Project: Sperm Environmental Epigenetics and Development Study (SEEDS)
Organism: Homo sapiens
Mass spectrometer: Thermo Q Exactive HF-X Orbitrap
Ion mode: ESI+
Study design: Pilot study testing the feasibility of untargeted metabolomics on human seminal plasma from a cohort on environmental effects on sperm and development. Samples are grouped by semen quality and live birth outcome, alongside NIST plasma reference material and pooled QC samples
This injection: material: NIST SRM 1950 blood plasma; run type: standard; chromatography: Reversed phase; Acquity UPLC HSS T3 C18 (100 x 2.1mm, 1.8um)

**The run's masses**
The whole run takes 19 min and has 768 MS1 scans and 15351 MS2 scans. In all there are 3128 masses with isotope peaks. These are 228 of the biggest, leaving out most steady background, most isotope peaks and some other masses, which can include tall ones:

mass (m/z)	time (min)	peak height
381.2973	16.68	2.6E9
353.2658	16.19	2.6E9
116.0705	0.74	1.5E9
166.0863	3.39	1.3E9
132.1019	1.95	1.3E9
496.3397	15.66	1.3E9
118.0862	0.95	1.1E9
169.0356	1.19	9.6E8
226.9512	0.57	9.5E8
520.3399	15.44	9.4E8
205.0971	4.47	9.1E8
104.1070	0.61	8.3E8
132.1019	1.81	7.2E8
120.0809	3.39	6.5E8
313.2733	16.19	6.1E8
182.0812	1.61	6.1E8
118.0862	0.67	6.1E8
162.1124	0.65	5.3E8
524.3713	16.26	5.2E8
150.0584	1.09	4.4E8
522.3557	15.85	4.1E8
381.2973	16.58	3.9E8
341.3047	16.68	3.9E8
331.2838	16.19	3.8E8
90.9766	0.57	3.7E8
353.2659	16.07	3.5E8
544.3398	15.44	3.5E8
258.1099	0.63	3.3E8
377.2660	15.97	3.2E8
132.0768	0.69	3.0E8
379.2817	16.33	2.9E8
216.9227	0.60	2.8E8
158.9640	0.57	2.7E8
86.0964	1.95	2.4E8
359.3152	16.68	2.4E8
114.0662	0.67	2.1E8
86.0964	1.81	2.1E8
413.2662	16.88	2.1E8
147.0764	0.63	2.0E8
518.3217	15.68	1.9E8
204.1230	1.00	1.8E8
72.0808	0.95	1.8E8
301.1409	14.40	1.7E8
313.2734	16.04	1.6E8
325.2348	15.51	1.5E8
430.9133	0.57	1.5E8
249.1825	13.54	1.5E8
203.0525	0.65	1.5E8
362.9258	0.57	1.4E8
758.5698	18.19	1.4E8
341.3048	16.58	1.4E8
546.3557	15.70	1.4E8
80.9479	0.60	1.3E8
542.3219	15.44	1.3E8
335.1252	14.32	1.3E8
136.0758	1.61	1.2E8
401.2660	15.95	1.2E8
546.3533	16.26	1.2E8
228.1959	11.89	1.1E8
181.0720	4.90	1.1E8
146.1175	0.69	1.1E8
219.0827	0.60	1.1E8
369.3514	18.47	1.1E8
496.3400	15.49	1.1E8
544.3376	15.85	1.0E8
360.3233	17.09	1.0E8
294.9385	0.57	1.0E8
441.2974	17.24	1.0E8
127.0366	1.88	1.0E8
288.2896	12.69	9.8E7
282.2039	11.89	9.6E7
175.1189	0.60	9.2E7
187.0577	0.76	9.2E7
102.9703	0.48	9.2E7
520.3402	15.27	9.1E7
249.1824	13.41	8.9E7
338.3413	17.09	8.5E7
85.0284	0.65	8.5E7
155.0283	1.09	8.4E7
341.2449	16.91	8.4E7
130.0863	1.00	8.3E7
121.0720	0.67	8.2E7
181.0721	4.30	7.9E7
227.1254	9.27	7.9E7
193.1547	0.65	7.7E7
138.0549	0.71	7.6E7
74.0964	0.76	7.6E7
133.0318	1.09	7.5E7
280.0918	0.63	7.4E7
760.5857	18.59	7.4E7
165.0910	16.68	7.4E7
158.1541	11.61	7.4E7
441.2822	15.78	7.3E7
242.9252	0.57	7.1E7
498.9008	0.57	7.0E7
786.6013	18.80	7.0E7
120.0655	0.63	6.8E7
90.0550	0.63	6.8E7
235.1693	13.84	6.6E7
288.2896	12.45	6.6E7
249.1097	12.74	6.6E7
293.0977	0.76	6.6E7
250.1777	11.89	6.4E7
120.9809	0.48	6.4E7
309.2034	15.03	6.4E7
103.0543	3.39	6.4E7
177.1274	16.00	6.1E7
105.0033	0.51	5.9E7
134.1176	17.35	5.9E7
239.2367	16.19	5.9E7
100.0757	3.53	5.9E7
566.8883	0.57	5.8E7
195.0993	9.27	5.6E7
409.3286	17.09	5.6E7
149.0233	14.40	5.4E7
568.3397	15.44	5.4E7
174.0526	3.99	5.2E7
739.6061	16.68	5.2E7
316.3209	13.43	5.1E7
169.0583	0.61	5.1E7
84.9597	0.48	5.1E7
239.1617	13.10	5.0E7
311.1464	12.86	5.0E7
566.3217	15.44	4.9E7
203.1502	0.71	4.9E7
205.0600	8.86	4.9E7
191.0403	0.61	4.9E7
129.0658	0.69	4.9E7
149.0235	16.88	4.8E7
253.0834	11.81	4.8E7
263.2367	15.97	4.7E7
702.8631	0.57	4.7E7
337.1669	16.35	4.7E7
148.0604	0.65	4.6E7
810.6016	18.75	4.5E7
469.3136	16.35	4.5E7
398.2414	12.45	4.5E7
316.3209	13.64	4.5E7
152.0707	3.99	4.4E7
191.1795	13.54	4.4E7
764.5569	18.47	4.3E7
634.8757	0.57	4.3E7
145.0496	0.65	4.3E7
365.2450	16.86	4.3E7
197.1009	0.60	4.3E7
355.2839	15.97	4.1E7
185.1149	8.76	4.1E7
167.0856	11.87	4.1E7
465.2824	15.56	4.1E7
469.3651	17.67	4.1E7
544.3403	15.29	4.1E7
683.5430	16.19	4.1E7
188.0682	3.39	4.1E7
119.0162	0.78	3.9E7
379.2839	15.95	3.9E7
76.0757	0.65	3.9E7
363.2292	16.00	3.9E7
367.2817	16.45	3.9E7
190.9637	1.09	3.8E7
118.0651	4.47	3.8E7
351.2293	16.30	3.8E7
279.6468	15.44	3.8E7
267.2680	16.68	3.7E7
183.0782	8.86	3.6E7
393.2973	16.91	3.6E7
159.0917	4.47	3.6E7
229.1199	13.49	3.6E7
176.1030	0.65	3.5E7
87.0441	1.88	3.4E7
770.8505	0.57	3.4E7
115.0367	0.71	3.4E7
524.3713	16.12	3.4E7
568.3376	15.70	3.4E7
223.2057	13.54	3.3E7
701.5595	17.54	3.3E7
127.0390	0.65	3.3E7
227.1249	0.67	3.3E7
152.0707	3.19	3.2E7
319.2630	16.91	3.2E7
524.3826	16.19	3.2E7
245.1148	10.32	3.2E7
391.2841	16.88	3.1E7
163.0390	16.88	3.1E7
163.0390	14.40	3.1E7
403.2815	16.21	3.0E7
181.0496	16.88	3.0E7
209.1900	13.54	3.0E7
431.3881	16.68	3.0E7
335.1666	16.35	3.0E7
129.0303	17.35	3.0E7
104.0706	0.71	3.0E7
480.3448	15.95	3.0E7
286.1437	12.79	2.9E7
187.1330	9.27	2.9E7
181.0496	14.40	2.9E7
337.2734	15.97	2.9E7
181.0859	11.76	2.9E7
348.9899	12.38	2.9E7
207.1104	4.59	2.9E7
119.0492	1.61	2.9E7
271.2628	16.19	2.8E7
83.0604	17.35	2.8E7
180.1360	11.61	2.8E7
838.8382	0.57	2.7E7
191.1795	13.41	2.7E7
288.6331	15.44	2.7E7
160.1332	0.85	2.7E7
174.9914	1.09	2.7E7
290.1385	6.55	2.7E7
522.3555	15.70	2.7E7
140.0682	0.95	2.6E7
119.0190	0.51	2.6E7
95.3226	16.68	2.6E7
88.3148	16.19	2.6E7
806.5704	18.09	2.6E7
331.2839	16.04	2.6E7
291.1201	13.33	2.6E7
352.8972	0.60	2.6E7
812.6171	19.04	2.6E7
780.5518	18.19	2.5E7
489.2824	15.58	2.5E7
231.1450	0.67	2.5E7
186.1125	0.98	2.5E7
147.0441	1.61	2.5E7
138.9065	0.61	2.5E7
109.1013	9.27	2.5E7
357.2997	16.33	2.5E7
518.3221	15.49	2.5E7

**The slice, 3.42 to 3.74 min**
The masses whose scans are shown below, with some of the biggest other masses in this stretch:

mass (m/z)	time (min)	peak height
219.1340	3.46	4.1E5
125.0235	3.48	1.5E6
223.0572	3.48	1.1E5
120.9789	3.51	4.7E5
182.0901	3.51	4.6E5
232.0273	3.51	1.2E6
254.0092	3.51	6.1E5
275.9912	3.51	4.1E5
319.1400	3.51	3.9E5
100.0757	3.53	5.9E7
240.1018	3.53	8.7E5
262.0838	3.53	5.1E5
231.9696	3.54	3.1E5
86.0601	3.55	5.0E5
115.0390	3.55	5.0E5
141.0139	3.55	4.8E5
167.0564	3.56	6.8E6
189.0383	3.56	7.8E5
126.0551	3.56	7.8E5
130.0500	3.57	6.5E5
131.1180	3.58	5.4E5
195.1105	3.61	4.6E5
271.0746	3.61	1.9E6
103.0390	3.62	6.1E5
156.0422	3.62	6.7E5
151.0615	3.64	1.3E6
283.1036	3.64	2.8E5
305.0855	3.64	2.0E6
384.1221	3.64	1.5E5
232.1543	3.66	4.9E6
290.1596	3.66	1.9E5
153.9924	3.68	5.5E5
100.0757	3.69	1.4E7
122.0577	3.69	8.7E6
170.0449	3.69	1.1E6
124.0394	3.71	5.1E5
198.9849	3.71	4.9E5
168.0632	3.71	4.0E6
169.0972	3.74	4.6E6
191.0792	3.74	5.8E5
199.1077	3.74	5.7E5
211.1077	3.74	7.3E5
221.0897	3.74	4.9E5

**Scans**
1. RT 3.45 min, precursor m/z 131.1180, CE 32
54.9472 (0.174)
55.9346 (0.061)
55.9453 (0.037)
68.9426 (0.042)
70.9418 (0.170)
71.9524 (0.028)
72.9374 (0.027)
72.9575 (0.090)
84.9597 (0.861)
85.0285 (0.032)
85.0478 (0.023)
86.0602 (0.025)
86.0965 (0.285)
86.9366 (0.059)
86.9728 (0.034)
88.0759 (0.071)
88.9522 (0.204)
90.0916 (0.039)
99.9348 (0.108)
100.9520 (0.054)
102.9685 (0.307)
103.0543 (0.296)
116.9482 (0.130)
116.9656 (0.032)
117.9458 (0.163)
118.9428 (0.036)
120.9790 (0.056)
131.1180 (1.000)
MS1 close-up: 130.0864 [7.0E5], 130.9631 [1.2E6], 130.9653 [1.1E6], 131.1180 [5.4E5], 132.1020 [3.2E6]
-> Likely inorganic or metal-containing ion. The spectrum may be mixed.

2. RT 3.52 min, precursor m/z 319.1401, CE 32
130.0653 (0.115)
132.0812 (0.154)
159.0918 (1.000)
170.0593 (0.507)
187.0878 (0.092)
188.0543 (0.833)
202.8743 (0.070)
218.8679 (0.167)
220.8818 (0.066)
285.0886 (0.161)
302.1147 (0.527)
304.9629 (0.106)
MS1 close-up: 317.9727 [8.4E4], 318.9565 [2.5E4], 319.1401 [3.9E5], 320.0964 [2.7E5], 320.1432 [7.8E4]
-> [M+H]+ of C15H18N4O4; probably Trp-Asn, NC(=O)CC(NC(=O)C(N)Cc1c[nH]c2ccccc12)C(=O)O or a near isomer. Likely class: Carboxylic acids and derivatives.
Assigned peaks: 130.0653: C9H8N+ | 132.0812: C9H10N+ | 159.0918: C10H11N2+ | 170.0593: C11H8NO+ | 188.0543: C5H8N4O4+• | 302.1147: C15H16N3O4+ loss of NH3

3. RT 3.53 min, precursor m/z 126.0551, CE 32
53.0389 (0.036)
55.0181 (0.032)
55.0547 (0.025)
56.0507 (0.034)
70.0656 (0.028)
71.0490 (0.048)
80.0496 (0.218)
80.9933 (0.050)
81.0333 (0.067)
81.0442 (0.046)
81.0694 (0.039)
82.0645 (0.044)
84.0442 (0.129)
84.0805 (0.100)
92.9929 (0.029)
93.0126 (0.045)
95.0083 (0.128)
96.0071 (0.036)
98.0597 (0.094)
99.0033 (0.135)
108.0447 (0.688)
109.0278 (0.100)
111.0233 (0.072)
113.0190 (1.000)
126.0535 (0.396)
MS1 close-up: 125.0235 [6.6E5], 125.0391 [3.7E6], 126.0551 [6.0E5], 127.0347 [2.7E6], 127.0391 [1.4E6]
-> Ion formula probably C6H8NO2+.

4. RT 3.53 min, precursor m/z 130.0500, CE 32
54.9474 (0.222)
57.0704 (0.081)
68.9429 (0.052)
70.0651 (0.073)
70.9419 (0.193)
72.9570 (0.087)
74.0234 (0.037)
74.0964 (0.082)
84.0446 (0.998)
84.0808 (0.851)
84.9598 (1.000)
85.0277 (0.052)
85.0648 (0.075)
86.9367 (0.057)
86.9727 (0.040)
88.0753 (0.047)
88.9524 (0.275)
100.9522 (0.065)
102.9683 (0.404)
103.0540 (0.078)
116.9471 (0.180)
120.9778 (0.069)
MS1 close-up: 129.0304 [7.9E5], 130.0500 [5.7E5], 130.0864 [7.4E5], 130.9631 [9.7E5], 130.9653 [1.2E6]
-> Ion formula C5H8NO3+; adduct and structure open. Much of the strong signal is not assigned to this ion. The spectrum may be mixed.

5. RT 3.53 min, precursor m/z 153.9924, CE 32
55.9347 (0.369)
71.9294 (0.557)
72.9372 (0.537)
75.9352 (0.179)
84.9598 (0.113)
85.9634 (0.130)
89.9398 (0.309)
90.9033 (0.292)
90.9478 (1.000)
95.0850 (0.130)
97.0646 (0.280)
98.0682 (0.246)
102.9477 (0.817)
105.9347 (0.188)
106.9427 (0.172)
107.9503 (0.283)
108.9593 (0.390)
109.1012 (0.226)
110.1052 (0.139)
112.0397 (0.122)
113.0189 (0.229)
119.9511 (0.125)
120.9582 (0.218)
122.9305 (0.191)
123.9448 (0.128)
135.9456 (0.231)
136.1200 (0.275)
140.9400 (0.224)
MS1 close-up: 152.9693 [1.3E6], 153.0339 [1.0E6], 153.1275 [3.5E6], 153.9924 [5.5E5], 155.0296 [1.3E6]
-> Likely inorganic or metal-containing ion. The spectrum may be mixed.

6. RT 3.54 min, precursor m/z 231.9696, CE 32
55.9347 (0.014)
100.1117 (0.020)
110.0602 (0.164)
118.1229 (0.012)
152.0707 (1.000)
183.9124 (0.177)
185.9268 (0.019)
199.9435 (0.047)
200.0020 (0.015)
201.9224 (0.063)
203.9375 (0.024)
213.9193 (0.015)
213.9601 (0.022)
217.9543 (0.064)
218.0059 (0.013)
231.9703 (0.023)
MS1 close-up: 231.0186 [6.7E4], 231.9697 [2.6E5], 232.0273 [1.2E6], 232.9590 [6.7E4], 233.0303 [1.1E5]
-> Likely inorganic or metal-containing ion. This scan alone may not settle the call. The spectrum may be mixed.

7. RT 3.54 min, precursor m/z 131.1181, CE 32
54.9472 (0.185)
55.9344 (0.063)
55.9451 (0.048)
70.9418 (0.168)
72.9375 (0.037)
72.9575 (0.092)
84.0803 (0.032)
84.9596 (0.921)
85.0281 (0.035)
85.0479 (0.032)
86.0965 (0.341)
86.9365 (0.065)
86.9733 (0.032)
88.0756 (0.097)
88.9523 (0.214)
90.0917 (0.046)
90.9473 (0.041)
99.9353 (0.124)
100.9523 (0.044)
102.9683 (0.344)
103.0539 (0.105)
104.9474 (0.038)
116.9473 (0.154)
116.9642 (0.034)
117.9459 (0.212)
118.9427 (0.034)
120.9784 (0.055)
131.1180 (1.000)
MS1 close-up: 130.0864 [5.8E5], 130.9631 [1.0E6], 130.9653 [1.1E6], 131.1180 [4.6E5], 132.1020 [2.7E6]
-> Likely inorganic or metal-containing ion. The spectrum may be mixed.

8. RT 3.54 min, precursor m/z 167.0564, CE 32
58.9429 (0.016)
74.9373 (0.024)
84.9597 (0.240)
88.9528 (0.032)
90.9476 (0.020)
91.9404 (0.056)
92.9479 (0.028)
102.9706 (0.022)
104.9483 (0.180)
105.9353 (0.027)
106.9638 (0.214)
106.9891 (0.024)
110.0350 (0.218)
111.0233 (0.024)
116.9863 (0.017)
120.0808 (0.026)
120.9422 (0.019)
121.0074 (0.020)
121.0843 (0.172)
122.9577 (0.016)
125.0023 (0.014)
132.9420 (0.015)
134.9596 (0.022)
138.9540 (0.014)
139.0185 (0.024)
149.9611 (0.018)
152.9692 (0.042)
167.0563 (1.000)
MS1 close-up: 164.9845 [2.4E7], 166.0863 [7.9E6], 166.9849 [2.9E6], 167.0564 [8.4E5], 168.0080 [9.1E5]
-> Likely inorganic or metal-containing ion. The spectrum may be mixed.

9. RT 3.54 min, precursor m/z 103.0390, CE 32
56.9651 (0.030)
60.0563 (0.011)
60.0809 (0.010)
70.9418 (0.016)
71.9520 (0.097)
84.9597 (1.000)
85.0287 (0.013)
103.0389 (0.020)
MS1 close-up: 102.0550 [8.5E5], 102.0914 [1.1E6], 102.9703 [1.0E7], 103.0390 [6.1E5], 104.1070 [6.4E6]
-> Likely formula C4H6O3 ([M+H]+, ion C4H7O3+). Much of the strong signal is not assigned to this ion. The spectrum may be mixed.

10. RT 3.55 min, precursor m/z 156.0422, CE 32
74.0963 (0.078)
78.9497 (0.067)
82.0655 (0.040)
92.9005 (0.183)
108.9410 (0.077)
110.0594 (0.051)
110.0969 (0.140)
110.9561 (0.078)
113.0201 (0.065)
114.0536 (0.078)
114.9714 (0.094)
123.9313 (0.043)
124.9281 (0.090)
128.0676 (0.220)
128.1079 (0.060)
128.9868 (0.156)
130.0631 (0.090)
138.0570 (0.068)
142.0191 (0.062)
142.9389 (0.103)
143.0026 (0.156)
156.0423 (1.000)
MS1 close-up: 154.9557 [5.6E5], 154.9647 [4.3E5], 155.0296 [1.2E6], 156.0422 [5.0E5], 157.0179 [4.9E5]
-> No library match. No confident formula.

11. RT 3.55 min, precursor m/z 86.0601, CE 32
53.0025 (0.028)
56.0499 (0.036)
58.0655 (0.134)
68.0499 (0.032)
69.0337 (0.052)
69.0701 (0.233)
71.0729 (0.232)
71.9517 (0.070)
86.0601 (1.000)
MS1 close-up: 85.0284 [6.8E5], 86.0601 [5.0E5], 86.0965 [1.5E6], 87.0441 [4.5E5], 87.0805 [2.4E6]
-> Ion formula C4H8NO+; adduct and structure open. Possibly formed in the source. The spectrum may be mixed.

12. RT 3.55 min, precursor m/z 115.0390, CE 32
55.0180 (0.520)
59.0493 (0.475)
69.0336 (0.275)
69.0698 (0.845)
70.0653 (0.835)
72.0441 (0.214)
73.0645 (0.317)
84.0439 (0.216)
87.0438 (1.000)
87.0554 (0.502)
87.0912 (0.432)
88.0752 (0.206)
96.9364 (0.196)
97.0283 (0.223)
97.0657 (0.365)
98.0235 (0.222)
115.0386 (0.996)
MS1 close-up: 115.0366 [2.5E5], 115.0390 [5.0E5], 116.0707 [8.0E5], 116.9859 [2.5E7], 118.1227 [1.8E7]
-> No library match. No confident formula. Precursor loses CO to 87.0438, C2H4O2 to 55.0180. Small ions: 97.0283 C5H5O2+, 87.0438 C4H7O2+, 69.0336 C4H5O+, 59.0493 C3H7O+, 55.0180 C3H3O+. The spectrum may be mixed.

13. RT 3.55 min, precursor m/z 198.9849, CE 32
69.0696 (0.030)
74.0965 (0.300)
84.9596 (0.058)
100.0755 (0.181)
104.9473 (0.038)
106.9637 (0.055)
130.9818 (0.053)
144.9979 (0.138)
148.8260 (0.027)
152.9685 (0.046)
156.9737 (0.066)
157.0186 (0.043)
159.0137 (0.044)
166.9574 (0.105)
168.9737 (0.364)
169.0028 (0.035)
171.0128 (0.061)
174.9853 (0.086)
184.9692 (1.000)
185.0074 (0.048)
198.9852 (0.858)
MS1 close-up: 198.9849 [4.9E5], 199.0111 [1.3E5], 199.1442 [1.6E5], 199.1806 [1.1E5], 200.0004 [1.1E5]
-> Likely inorganic or metal-containing ion. The spectrum may be mixed.

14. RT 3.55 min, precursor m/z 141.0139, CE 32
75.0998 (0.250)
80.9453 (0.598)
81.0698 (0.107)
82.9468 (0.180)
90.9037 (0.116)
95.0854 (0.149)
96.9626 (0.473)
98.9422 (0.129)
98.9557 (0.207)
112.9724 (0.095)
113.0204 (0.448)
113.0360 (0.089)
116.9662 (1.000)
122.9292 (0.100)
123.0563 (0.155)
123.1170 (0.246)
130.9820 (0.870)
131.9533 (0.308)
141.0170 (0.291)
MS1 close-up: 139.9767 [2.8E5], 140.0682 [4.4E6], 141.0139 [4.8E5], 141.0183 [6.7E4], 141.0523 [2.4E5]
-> Likely inorganic or metal-containing ion. The spectrum may be mixed.

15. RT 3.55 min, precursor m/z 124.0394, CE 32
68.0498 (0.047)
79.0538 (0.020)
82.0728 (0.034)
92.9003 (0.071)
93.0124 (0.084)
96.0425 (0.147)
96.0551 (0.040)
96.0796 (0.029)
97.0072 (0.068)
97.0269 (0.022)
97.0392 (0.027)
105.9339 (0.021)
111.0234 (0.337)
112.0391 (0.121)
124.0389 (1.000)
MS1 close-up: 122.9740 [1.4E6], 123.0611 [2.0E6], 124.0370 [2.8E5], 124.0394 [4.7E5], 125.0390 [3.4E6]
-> Ion formula probably C6H6NO2+. This spectrum alone may not be enough to confirm it. The spectrum may be mixed.

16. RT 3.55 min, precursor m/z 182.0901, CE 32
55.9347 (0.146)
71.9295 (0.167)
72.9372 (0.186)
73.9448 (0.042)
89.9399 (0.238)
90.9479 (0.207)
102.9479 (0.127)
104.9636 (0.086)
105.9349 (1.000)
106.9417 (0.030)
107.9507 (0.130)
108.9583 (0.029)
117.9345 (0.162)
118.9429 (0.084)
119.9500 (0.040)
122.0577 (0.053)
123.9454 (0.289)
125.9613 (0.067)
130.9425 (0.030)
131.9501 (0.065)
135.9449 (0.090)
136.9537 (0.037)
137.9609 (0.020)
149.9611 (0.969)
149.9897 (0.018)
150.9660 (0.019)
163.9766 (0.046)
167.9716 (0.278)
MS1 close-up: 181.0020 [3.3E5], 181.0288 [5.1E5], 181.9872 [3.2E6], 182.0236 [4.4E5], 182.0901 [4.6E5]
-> Likely inorganic or metal-containing ion. The spectrum may be mixed.

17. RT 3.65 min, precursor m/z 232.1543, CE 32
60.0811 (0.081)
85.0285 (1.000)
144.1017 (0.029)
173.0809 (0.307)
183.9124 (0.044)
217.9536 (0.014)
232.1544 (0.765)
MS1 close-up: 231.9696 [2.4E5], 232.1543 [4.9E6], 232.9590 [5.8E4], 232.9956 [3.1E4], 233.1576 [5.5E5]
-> CAR 4:0, C11H21NO4, [M+H]+; acylcarnitine by its class-specific fragments.
Assigned peaks: 60.0811: C3H10N+ | 85.0285: C4H5O2+ | 173.0809: C8H13O4+ loss of C3H9N | 232.1544: C11H22NO4+ (precursor)

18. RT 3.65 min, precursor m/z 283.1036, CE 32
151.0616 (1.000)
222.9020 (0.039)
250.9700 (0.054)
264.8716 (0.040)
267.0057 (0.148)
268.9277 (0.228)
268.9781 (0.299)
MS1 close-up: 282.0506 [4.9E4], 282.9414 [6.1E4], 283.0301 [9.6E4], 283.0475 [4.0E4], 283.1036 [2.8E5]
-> Likely formula C11H14N4O5 ([M+H]+, ion C11H15N4O5+). Another ion of the same compound would help confirm this.
Assigned peaks: 151.0616: C6H7N4O+

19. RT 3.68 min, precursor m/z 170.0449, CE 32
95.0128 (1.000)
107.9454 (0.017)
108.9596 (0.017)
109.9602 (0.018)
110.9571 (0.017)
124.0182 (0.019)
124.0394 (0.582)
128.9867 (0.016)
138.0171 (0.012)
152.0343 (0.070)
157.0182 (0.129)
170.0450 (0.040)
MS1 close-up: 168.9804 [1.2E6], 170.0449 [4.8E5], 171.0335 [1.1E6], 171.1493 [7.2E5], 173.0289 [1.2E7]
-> N-(2-furoyl)glycine, O=C(O)CNC(=O)c1ccco1; C7H7NO4, [M+H]+. No standard was run. Likely class: Carboxylic acids and derivatives.
Structure candidates for C7H7NO4 [M+H]+, most likely first: N-(2-furoyl)glycine, O=C(O)CNC(=O)c1ccco1 (0.94) | not listed (0.06)
Assigned peaks: 95.0128: C5H3O2+ loss of C2H5NO2 | 124.0394: C6H6NO2+ loss of CH2O2 | 152.0343: C7H6NO3+ loss of H2O | 170.0450: C7H8NO4+ (precursor)

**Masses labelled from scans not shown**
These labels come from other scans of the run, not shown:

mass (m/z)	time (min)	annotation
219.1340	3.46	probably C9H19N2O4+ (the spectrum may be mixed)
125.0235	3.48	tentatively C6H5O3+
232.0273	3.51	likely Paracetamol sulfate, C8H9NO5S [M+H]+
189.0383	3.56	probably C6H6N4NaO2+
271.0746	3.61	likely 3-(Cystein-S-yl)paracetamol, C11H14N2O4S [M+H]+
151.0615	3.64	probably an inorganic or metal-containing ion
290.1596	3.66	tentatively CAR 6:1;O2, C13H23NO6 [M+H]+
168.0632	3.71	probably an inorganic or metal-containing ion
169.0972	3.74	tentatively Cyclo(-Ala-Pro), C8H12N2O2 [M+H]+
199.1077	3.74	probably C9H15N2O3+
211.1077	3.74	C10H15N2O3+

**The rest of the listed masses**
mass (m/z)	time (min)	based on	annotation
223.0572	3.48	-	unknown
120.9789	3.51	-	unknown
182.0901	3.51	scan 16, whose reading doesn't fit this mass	unknown
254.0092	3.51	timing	probably [M+Na]+ of the molecule that gives 232.0273 (likely Paracetamol sulfate)
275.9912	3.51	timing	probably [M+2Na-H]+ of the molecule that gives 232.0273 (likely Paracetamol sulfate)
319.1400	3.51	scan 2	likely Trp-Asn or an isomer, C15H18N4O4 [M+H]+
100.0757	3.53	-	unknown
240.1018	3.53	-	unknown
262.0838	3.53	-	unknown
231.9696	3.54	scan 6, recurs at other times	probably an inorganic or metal-containing ion (perhaps background, or a peak's tail)
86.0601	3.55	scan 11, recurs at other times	probably C4H8NO+ (the spectrum may be mixed) (perhaps background, or a peak's tail)
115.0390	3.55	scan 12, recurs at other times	unknown (perhaps background, or a peak's tail)
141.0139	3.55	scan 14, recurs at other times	probably an inorganic or metal-containing ion (perhaps background, or a peak's tail)
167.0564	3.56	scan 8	probably an inorganic or metal-containing ion
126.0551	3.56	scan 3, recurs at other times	tentatively C6H8NO2+ (perhaps background, or a peak's tail)
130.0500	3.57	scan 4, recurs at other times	probably C5H8NO3+ (the spectrum may be mixed) (perhaps background, or a peak's tail)
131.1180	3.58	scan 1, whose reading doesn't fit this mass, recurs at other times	unknown (perhaps background, or a peak's tail)
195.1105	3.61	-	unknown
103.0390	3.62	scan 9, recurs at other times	probably C4H6O3 [M+H]+ (the spectrum may be mixed) (perhaps background, or a peak's tail)
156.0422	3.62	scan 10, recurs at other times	unknown (perhaps background, or a peak's tail)
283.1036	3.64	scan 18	probably C11H14N4O5 [M+H]+
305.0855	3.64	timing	probably [M+Na]+ of the molecule that gives 283.1036 (C11H14N4O5)
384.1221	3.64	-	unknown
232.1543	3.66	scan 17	CAR 4:0, C11H21NO4 [M+H]+
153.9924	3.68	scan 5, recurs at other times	probably an inorganic or metal-containing ion (perhaps background, or a peak's tail)
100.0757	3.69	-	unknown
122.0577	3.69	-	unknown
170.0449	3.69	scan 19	N-(2-furoyl)glycine, C7H7NO4 [M+H]+
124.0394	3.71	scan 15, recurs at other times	tentatively C6H6NO2+ (the spectrum may be mixed) (perhaps background, or a peak's tail)
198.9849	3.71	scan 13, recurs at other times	probably an inorganic or metal-containing ion (perhaps background, or a peak's tail)
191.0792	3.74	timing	probably [M+Na]+ of the molecule that gives 169.0972 (tentatively Cyclo(-Ala-Pro))
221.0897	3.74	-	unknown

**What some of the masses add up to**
- At 3.51 min, 3 masses probably come from one molecule, likely Paracetamol sulfate (C8H9NO5S): 232.0273 [M+H]+, 254.0092 [M+Na]+ and 275.9912 [M+2Na-H]+.
- At 3.64 min, 2 masses probably come from one molecule, C11H14N4O5: 283.1036 [M+H]+ and 305.0855 [M+Na]+.
- At 3.74 min, 2 masses probably come from one molecule, tentatively Cyclo(-Ala-Pro) (C8H12N2O2): 169.0972 [M+H]+ and 191.0792 [M+Na]+.